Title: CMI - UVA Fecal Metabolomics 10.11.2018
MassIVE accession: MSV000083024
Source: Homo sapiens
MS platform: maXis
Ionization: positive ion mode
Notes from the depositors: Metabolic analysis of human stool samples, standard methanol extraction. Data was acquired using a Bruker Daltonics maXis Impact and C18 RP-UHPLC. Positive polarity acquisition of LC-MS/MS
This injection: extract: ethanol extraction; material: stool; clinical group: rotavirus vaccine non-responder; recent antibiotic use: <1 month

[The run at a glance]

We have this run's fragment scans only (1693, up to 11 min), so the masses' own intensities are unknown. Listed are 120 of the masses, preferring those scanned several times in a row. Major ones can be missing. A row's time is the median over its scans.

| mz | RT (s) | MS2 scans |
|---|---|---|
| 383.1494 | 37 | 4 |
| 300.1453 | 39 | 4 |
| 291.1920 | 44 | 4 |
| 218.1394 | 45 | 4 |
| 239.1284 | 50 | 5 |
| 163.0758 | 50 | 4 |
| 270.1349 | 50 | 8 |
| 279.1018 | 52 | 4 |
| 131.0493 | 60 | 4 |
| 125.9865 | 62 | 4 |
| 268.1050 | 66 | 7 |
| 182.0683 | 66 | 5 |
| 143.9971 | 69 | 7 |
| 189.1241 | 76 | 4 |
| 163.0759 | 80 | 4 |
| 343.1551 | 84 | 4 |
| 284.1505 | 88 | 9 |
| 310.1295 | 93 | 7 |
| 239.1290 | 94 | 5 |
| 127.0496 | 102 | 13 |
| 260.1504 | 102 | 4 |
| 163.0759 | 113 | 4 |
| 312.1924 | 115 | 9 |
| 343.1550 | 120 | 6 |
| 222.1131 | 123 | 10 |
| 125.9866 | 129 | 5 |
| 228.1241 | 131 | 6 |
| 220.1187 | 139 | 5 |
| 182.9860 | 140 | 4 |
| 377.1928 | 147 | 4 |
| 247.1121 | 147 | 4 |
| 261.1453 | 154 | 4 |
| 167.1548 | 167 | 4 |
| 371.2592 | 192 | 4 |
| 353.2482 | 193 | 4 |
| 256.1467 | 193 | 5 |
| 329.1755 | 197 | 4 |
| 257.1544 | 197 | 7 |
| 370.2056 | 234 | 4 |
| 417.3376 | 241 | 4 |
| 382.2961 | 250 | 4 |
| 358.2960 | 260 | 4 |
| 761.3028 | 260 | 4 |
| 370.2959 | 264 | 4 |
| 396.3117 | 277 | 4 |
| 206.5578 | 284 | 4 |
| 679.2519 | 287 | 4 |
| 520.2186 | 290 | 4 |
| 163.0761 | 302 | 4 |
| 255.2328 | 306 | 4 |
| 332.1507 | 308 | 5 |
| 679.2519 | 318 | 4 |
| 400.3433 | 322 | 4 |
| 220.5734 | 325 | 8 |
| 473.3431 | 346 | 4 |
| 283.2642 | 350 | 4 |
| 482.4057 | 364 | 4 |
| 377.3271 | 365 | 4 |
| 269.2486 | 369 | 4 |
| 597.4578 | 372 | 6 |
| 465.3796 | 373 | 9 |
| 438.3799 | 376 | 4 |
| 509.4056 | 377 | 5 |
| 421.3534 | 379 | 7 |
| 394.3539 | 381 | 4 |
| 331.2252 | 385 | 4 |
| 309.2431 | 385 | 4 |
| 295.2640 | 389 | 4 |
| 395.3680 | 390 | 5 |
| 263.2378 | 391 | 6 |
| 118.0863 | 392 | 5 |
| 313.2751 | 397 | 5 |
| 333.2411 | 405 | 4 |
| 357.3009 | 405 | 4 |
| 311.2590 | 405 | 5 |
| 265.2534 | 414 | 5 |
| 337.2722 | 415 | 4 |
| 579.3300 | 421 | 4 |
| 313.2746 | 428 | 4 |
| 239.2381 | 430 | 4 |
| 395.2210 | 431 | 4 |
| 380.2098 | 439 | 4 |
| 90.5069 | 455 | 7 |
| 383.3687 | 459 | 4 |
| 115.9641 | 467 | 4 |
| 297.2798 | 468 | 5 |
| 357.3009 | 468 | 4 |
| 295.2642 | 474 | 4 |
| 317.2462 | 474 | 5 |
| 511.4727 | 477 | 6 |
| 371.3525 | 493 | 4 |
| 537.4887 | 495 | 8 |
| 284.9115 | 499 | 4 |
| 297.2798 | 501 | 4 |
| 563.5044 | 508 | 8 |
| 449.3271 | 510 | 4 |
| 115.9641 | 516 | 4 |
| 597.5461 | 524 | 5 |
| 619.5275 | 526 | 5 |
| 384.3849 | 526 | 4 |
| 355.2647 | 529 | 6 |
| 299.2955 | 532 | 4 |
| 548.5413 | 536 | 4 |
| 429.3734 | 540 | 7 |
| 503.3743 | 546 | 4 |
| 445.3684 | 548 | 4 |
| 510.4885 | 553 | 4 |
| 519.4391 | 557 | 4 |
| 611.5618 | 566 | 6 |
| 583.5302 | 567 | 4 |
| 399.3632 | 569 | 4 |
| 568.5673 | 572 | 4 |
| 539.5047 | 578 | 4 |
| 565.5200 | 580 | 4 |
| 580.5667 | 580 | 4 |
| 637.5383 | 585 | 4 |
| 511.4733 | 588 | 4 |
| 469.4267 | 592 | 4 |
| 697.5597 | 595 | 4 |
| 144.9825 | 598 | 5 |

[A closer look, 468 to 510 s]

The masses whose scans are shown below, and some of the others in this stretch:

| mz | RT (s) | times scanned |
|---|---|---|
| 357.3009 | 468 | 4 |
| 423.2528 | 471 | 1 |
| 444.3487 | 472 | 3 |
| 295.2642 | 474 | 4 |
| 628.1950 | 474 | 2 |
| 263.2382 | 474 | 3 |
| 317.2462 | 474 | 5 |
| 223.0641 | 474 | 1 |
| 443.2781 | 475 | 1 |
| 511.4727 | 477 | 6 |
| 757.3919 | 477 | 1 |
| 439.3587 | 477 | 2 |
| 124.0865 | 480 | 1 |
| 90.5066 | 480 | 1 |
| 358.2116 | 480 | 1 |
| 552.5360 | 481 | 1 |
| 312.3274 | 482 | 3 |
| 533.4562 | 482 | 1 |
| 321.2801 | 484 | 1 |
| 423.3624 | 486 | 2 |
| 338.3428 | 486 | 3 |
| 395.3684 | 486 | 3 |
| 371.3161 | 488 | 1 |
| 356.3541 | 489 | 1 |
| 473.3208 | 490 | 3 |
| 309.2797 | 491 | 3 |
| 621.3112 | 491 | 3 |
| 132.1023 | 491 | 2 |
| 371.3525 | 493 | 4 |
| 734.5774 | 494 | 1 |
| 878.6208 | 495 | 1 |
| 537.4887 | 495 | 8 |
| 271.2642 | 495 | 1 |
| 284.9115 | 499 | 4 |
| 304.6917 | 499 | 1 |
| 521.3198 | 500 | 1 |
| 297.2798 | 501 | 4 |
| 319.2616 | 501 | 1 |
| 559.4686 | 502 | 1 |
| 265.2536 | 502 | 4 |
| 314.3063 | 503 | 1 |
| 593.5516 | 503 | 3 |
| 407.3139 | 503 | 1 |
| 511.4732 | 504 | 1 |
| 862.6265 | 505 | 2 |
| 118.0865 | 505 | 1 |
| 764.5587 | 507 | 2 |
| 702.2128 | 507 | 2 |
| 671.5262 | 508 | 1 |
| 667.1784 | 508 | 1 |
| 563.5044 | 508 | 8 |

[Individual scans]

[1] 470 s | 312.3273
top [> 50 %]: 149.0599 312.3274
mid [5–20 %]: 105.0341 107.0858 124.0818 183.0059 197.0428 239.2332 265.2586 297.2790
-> Tentative composition C20H42NO+. This spectrum alone may not be enough to confirm it.

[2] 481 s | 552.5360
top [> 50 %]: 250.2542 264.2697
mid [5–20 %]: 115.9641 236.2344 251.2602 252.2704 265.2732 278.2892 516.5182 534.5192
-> [M+H]+ of Cer 35:1;O2, C35H69NO3 (rule-based lipid annotation).
Fragment ions: m/z 264.2697 C18H34N+ | m/z 250.2542 C17H32N+

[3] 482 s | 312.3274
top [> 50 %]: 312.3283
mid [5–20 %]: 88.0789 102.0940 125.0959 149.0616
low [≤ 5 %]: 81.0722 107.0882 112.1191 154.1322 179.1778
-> Tentative composition C20H42NO+. This scan alone may not settle the call.

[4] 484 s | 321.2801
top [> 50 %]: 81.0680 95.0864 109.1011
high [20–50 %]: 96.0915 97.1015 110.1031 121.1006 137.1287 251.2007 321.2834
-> The ion is C21H37O2+.

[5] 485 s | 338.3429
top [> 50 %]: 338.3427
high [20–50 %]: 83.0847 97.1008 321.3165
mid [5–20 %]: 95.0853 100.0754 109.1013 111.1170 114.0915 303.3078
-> A weak lead: FA 22:1 amide, C22H43NO, [M+H]+.
Fragment ions: m/z 338.3427 precursor | m/z 321.3165 C22H41O+ (NH3 lost) | m/z 114.0915 C6H12NO+ | m/z 111.1170 C8H15+ | m/z 109.1013 C8H13+ | m/z 100.0754 C5H10NO+ | m/z 97.1008 C7H13+ | m/z 95.0853 C7H11+ | m/z 83.0847 C6H11+

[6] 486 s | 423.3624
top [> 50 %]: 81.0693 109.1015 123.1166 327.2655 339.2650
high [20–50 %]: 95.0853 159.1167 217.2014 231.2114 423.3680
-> Tentative composition C30H47O+. This scan alone may not settle the call.

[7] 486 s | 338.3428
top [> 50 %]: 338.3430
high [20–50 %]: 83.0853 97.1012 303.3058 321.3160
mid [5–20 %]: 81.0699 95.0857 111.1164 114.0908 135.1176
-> C22H43NO, seen as [M+H]+: FA 22:1 amide. Belongs to fatty acid amide.
Fragment ions: m/z 338.3430 precursor | m/z 321.3160 C22H41O+ (NH3 lost) | m/z 303.3058 C22H39+ (H2O + NH3 lost) | m/z 135.1176 C10H15+ | m/z 114.0908 C6H12NO+ | m/z 111.1164 C8H15+ | m/z 97.1012 C7H13+ | m/z 95.0857 C7H11+ | m/z 83.0853 C6H11+ | m/z 81.0699 C6H9+

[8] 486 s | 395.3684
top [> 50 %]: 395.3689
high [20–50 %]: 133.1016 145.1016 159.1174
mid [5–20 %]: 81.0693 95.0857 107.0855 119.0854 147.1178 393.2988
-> Tentative composition C29H47+. Likely class: Steroids and steroid derivatives.
Ranked candidates: Ikshusterol, CCC(CCC(C)C1CCC2C3C(O)C=C4CC(O)CCC4(C)C3CCC12C)C(C)C as [M+H-2H2O]+ 19% | Stigmast-4-ene-3,6-diol, CCC(CCC(C)C1CCC2C3CC(O)C4=CC(O)CCC4(C)C3CCC12C)C(C)C as [M+H-2H2O]+ 4% | CCC(CCC(C)C1CCC2C3C=CC4=CC=CCC4(C)C3CCC12C)C(C)C as [M+H]+ 4% | something else 73%
Fragment ions: m/z 395.3689 precursor | m/z 159.1174 C12H15+ | m/z 147.1178 C11H15+ | m/z 145.1016 C11H13+ | m/z 133.1016 C10H13+ | m/z 119.0854 C9H11+ | m/z 107.0855 C8H11+ | m/z 95.0857 C7H11+ | m/z 81.0693 C6H9+

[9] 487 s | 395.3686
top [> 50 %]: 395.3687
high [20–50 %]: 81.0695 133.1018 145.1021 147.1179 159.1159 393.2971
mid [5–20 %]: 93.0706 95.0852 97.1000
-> Tentative composition C29H47+. Likely class: Steroids and steroid derivatives.
Ranked candidates: Ikshusterol, CCC(CCC(C)C1CCC2C3C(O)C=C4CC(O)CCC4(C)C3CCC12C)C(C)C as [M+H-2H2O]+ 19% | Stigmast-4-ene-3,6-diol, CCC(CCC(C)C1CCC2C3CC(O)C4=CC(O)CCC4(C)C3CCC12C)C(C)C as [M+H-2H2O]+ 4% | CCC(CCC(C)C1CCC2C3C=CC4=CC=CCC4(C)C3CCC12C)C(C)C as [M+H]+ 4% | something else 73%
Fragment ions: m/z 395.3687 precursor | m/z 147.1179 C11H15+ | m/z 145.1021 C11H13+ | m/z 133.1018 C10H13+ | m/z 95.0852 C7H11+ | m/z 93.0706 C7H9+ | m/z 81.0695 C6H9+

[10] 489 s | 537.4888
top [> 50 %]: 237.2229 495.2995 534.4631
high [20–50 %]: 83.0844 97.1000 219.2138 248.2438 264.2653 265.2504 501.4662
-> Tentative composition C34H65O4+.

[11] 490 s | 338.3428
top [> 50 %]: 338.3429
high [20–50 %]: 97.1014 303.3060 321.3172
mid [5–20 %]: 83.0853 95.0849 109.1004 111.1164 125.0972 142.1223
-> Probably FA 22:1 amide, C22H43NO, as [M+H]+.
Fragment ions: m/z 338.3429 precursor | m/z 321.3172 C22H41O+ (NH3 lost) | m/z 303.3060 C22H39+ (H2O + NH3 lost) | m/z 142.1223 C8H16NO+ | m/z 125.0972 C8H13O+ | m/z 111.1164 C8H15+ | m/z 109.1004 C8H13+ | m/z 97.1014 C7H13+ | m/z 95.0849 C7H11+ | m/z 83.0853 C6H11+

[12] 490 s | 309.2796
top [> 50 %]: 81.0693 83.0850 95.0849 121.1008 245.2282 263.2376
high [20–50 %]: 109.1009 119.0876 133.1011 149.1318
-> Ion C20H37O2+, likely [M+H]+ of C20H36O2; structure open. Likely class: Fatty Acyls.
Fragment ions: m/z 263.2376 C18H31O+ (C2H6O lost) | m/z 149.1318 C11H17+ | m/z 133.1011 C10H13+ | m/z 121.1008 C9H13+ | m/z 109.1009 C8H13+ | m/z 95.0849 C7H11+ | m/z 83.0850 C6H11+ | m/z 81.0693 C6H9+

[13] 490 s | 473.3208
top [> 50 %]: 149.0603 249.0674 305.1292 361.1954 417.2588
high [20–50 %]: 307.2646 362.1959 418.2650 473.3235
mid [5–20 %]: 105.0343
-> The ion is C29H46O3P+. This scan alone may not settle the call.

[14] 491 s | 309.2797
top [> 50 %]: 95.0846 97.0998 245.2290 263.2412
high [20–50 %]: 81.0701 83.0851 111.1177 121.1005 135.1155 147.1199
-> The ion is C20H37O2+. This scan alone may not settle the call.

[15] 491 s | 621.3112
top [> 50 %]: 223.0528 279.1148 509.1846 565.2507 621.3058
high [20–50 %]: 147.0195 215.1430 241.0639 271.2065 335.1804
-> Unassigned.

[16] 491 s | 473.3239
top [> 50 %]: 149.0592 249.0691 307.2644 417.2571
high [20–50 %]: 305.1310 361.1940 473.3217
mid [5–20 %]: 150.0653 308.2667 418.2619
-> Unknown.

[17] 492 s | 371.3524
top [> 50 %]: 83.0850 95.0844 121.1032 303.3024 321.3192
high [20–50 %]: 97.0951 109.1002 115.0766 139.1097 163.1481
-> Tentative composition C23H47O3+. Some main peaks are unassigned, so the spectrum may be mixed.

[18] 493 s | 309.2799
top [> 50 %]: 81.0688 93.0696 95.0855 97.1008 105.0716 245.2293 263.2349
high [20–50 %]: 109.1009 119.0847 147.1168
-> The ion is C20H37O2+. This scan alone may not settle the call.

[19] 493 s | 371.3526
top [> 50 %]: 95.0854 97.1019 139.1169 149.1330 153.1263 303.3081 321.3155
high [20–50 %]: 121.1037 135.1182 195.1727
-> Tentative composition C23H47O3+. This scan alone may not settle the call.

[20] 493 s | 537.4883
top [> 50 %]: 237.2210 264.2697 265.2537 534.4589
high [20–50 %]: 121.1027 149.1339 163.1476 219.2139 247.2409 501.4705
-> The ion is C34H65O4+. This scan alone may not settle the call.

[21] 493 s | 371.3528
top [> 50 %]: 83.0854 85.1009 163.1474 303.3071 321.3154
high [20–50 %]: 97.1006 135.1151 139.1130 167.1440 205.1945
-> Tentative composition C23H47O3+. This scan alone may not settle the call.

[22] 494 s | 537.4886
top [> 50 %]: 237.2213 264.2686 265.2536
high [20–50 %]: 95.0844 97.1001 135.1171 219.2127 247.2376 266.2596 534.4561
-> The ion is C34H65O4+. This scan alone may not settle the call.

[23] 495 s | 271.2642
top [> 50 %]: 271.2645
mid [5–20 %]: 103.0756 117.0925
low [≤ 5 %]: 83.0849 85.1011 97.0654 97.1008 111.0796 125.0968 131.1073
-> The ion is C17H35O2+. Likely class: Fatty Acyls.
Fragment ions: m/z 271.2645 precursor | m/z 131.1073 C7H15O2+ | m/z 125.0968 C8H13O+ | m/z 103.0756 C5H11O2+ | m/z 97.1008 C7H13+ | m/z 97.0654 C6H9O+ | m/z 85.1011 C6H13+ | m/z 83.0849 C6H11+

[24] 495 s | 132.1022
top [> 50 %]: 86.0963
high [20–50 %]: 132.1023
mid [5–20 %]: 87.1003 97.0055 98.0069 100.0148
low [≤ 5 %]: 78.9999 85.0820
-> Ion C6H14NO2+, likely [M+H]+ of C6H13NO2; structure open. Likely class: Carboxylic acids and derivatives. This scan alone may not settle the call.
Ranked candidates for C6H13NO2 [M+H]+: Leucine, CC(C)CC(N)C(=O)O 31% | Isoleucine, CCC(C)C(N)C(=O)O 4% | something else 65%
Fragment ions: m/z 132.1023 precursor | m/z 86.0963 C5H12N+ (CH2O2 lost)

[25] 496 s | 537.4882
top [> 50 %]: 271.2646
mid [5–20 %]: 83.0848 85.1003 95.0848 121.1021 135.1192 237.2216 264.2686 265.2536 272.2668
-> Tentative composition C34H65O4+.
Fragment ions: m/z 271.2646 C17H35O2+ | m/z 265.2536 C18H33O+ | m/z 237.2216 C16H29O+ | m/z 121.1021 C9H13+ | m/z 95.0848 C7H11+ | m/z 83.0848 C6H11+

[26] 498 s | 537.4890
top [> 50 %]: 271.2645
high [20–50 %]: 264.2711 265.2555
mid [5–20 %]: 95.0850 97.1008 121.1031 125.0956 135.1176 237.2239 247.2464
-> Tentative composition C34H65O4+.
Fragment ions: m/z 271.2645 C17H35O2+ | m/z 135.1176 C10H15+ | m/z 125.0956 C8H13O+ | m/z 97.1008 C7H13+ | m/z 95.0850 C7H11+

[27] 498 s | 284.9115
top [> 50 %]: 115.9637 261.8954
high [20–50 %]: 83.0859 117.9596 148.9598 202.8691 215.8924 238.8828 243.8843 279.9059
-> Likely inorganic or metal-containing ion.

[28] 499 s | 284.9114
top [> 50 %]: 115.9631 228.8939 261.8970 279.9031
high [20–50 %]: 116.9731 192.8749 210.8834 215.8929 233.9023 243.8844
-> Likely inorganic or metal-containing ion.

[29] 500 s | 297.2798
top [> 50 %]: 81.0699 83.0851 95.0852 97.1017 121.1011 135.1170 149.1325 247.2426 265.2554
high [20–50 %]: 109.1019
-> Ion C19H37O2+, likely [M+H]+ of C19H36O2; structure open. Likely class: Fatty Acyls.
Fragment ions: m/z 247.2426 C18H31+ | m/z 149.1325 C11H17+ | m/z 135.1170 C10H15+ | m/z 121.1011 C9H13+ | m/z 109.1019 C8H13+ | m/z 97.1017 C7H13+ | m/z 95.0852 C7H11+ | m/z 83.0851 C6H11+ | m/z 81.0699 C6H9+

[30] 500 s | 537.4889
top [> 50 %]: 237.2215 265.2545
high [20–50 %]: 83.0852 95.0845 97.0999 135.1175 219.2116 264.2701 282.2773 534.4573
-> Tentative composition C34H65O4+. This scan alone may not settle the call.
Fragment ions: m/z 237.2215 C16H29O+ | m/z 219.2116 C16H27+ | m/z 135.1175 C10H15+ | m/z 83.0852 C6H11+

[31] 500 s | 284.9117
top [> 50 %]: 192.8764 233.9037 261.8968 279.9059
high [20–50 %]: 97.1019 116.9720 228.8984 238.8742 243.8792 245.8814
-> Likely inorganic or metal-containing ion.

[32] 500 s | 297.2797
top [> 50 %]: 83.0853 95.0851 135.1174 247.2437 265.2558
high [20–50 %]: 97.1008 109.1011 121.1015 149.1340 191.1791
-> The ion is C19H37O2+. Likely class: Fatty Acyls.
Fragment ions: m/z 247.2437 C18H31+ | m/z 135.1174 C10H15+ | m/z 121.1015 C9H13+ | m/z 109.1011 C8H13+ | m/z 97.1008 C7H13+ | m/z 95.0851 C7H11+ | m/z 83.0853 C6H11+

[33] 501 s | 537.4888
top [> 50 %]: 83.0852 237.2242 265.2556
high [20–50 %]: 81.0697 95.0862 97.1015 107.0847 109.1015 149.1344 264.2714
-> The ion is C34H65O4+. This scan alone may not settle the call.

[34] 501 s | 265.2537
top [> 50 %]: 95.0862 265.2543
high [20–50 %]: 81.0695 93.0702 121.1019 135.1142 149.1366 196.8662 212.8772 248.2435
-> Tentative composition C18H33O+.

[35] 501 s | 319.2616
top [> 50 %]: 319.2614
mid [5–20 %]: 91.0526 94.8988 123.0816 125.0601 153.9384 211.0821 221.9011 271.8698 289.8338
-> Appears at about the same time as scan 29, and together they fit one molecule, C19H36O2, as [M+H]+ there and [M+Na]+ here. The ion is then C19H36NaO2+.

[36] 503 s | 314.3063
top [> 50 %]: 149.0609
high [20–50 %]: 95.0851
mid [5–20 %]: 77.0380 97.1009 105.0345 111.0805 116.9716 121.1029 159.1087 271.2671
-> Tentative composition C19H40NO2+.

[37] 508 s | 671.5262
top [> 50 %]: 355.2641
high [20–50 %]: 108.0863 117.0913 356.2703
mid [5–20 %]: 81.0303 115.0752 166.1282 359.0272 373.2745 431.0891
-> Tentatively cholic acid-C18:2, CCCCCC=CCC=CCCCCCCCC(=O)OC1CCC2(C)C(C1)CC(O)C1C2CC(O)C2(C)C(C(C)CCC(=O)O)CCC12 or a related isomer (C42H70O6, [M+H]+). This scan alone may not settle the call.
Ranked candidates for C42H70O6 [M+H]+: cholic acid-C18:2, CCCCCC=CCC=CCCCCCCCC(=O)OC1CCC2(C)C(C1)CC(O)C1C2CC(O)C2(C)C(C(C)CCC(=O)O)CCC12 12% | something else 88%
Fragment ions: m/z 373.2745 C24H37O3+ | m/z 355.2641 C24H35O2+ | m/z 117.0913 C6H13O2+ | m/z 115.0752 C6H11O2+

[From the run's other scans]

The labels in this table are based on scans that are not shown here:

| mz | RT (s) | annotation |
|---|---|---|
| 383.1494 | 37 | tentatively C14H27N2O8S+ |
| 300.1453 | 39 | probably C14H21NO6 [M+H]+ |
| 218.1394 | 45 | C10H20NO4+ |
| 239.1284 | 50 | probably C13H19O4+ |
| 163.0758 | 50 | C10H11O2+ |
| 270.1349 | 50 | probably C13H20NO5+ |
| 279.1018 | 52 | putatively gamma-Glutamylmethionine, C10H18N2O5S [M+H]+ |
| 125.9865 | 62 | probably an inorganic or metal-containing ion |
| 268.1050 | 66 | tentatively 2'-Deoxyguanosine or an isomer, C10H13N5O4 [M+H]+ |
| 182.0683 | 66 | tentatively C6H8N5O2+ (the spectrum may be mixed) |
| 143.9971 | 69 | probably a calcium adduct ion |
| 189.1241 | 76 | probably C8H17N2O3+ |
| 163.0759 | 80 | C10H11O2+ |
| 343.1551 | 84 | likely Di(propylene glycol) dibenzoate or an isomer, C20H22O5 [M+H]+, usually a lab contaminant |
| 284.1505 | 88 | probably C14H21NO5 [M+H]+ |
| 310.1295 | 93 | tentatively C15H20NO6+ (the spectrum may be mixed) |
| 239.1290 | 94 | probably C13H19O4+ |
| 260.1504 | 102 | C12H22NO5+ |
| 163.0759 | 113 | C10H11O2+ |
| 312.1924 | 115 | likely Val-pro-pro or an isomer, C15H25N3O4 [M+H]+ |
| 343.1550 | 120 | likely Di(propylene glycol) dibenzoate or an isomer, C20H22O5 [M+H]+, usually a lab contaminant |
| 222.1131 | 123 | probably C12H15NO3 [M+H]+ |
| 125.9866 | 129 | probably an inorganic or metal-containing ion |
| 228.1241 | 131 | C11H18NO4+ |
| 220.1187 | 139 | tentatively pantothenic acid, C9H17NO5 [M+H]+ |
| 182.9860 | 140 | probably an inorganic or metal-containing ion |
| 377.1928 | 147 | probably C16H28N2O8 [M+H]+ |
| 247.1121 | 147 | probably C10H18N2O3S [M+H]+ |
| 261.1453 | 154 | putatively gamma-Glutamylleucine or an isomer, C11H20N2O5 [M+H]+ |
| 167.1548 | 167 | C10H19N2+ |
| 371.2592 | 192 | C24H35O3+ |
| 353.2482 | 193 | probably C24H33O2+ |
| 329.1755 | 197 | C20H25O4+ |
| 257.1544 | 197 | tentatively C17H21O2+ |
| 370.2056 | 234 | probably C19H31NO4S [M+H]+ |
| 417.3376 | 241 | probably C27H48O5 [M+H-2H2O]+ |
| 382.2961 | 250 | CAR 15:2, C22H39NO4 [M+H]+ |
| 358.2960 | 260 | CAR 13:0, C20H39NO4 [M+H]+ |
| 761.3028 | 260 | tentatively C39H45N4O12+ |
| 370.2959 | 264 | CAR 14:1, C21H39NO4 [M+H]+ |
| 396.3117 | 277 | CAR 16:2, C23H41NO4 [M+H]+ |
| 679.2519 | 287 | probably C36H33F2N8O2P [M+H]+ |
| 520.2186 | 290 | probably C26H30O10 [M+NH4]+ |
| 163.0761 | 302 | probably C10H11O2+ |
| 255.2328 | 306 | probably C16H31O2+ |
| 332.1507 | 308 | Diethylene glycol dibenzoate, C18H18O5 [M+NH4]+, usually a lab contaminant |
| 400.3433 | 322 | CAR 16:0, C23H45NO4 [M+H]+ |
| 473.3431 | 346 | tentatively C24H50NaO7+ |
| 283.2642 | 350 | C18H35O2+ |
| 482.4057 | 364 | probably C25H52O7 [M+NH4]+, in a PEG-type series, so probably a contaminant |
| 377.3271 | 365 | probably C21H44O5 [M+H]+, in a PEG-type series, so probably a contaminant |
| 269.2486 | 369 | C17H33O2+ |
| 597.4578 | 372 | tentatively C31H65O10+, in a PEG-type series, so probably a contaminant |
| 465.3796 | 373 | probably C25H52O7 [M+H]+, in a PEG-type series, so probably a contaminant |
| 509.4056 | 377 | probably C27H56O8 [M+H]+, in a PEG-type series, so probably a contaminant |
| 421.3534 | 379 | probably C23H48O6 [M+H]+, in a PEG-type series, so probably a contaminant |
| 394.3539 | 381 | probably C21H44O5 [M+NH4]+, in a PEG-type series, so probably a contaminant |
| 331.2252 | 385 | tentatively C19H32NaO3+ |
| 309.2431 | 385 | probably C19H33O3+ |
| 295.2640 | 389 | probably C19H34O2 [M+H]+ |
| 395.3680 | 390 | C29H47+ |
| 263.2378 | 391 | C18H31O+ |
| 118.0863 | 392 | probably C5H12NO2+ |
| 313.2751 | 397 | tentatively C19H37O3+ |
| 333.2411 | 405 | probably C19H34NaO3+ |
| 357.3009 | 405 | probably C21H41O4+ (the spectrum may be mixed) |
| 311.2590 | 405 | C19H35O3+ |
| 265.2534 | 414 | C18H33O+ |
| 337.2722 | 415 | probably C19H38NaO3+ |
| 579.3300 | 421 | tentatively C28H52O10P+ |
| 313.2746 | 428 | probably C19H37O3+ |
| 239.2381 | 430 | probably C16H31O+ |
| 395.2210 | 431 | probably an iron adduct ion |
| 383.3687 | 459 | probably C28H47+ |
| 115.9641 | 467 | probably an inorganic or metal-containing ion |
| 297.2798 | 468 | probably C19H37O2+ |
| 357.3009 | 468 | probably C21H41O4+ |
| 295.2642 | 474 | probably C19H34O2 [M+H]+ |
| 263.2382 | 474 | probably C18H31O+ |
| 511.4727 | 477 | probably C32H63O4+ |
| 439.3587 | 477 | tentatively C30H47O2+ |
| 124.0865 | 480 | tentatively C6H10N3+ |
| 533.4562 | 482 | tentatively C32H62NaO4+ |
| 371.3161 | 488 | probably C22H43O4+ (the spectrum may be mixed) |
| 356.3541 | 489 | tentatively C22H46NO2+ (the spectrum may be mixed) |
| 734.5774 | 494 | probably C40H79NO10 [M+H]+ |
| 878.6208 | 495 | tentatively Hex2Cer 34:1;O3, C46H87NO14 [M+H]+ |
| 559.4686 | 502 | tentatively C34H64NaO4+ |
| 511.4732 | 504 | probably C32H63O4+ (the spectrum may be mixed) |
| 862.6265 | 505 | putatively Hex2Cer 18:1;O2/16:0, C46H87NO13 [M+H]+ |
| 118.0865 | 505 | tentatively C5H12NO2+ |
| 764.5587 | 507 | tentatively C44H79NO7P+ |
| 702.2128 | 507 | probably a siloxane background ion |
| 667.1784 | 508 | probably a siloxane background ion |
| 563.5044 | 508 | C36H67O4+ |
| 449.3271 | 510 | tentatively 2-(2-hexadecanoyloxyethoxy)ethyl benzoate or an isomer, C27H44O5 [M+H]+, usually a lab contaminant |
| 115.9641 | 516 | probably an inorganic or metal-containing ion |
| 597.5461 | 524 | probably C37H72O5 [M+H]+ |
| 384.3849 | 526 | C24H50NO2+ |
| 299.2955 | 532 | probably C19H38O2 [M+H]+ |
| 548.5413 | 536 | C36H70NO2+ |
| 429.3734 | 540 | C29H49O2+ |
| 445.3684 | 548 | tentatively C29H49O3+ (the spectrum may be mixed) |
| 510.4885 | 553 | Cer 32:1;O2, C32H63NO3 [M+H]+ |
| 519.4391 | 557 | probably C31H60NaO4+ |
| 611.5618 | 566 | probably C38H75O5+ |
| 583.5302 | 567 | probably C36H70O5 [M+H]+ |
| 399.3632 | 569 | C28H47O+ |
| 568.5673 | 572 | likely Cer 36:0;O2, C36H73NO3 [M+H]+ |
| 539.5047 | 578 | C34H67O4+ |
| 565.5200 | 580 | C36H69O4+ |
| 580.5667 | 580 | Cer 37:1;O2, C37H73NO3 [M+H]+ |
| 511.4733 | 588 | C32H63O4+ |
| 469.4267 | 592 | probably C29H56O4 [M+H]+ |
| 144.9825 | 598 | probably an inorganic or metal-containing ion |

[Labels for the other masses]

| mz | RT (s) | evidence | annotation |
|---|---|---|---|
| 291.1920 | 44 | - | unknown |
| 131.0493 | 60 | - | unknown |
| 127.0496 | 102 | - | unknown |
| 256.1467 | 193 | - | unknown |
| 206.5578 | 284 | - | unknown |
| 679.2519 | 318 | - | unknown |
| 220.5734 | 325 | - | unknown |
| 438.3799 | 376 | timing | probably [M+NH4]+ of the molecule that gives 421.3534 (C23H48O6), in a PEG-type series, so probably a contaminant |
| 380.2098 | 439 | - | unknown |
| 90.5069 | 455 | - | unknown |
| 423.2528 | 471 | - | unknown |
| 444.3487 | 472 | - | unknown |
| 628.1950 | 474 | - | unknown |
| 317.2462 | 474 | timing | probably [M+Na]+ of the molecule that gives 295.2642 (C19H34O2) |
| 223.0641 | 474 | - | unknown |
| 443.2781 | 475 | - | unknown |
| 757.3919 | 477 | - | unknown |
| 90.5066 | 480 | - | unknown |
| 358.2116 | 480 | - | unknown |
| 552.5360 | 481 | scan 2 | Cer 35:1;O2, C35H69NO3 [M+H]+ |
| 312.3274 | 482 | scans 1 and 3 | tentatively C20H42NO+ |
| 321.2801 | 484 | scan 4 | probably C21H37O2+ |
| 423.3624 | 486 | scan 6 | tentatively C30H47O+ |
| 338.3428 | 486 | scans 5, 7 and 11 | putatively FA 22:1 amide, C22H43NO [M+H]+, usually a lab contaminant |
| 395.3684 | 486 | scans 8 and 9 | tentatively C29H47+ |
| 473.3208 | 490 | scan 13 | probably C29H46O3P+ |
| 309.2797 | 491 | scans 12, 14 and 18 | probably C20H36O2 [M+H]+ |
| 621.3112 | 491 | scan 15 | unknown |
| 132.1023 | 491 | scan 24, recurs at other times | probably C6H13NO2 [M+H]+ (perhaps background, or a peak's tail) |
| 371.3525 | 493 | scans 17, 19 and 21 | tentatively C23H47O3+ (the spectrum may be mixed) |
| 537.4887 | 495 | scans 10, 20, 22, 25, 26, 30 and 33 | tentatively C34H65O4+ |
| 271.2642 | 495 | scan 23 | C17H35O2+ |
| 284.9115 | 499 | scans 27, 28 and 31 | probably an inorganic or metal-containing ion |
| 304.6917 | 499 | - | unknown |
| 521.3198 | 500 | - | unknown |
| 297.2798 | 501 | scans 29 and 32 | probably C19H36O2 [M+H]+ |
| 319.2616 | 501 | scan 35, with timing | probably [M+Na]+ of the molecule that gives 297.2798 (C19H36O2) |
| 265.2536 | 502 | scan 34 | tentatively C18H33O+ |
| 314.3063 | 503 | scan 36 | tentatively C19H40NO2+ |
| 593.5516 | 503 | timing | probably [2M+H]+ of the molecule that gives 297.2798 (C19H36O2) |
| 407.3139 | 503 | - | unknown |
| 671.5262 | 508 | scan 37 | tentatively cholic acid-C18:2 or an isomer, C42H70O6 [M+H]+ |
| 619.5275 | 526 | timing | probably [M+Na]+ of the molecule that gives 597.5461 (C37H72O5) |
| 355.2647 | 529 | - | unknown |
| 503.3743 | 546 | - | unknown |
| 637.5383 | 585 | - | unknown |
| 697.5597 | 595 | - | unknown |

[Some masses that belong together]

- At 379 s, 2 masses probably come from one molecule, C23H48O6, in a PEG-type series, so probably a contaminant: 421.3534 [M+H]+ and 438.3799 [M+NH4]+.
- At 474 s, 2 masses probably come from one molecule, C19H34O2: 295.2642 [M+H]+ and 317.2462 [M+Na]+.
- At 501 s, 3 masses probably come from one molecule, C19H36O2: 297.2798 [M+H]+, 319.2616 [M+Na]+ and 593.5516 [2M+H]+.
- At 524 s, 2 masses probably come from one molecule, C37H72O5: 597.5461 [M+H]+ and 619.5275 [M+Na]+.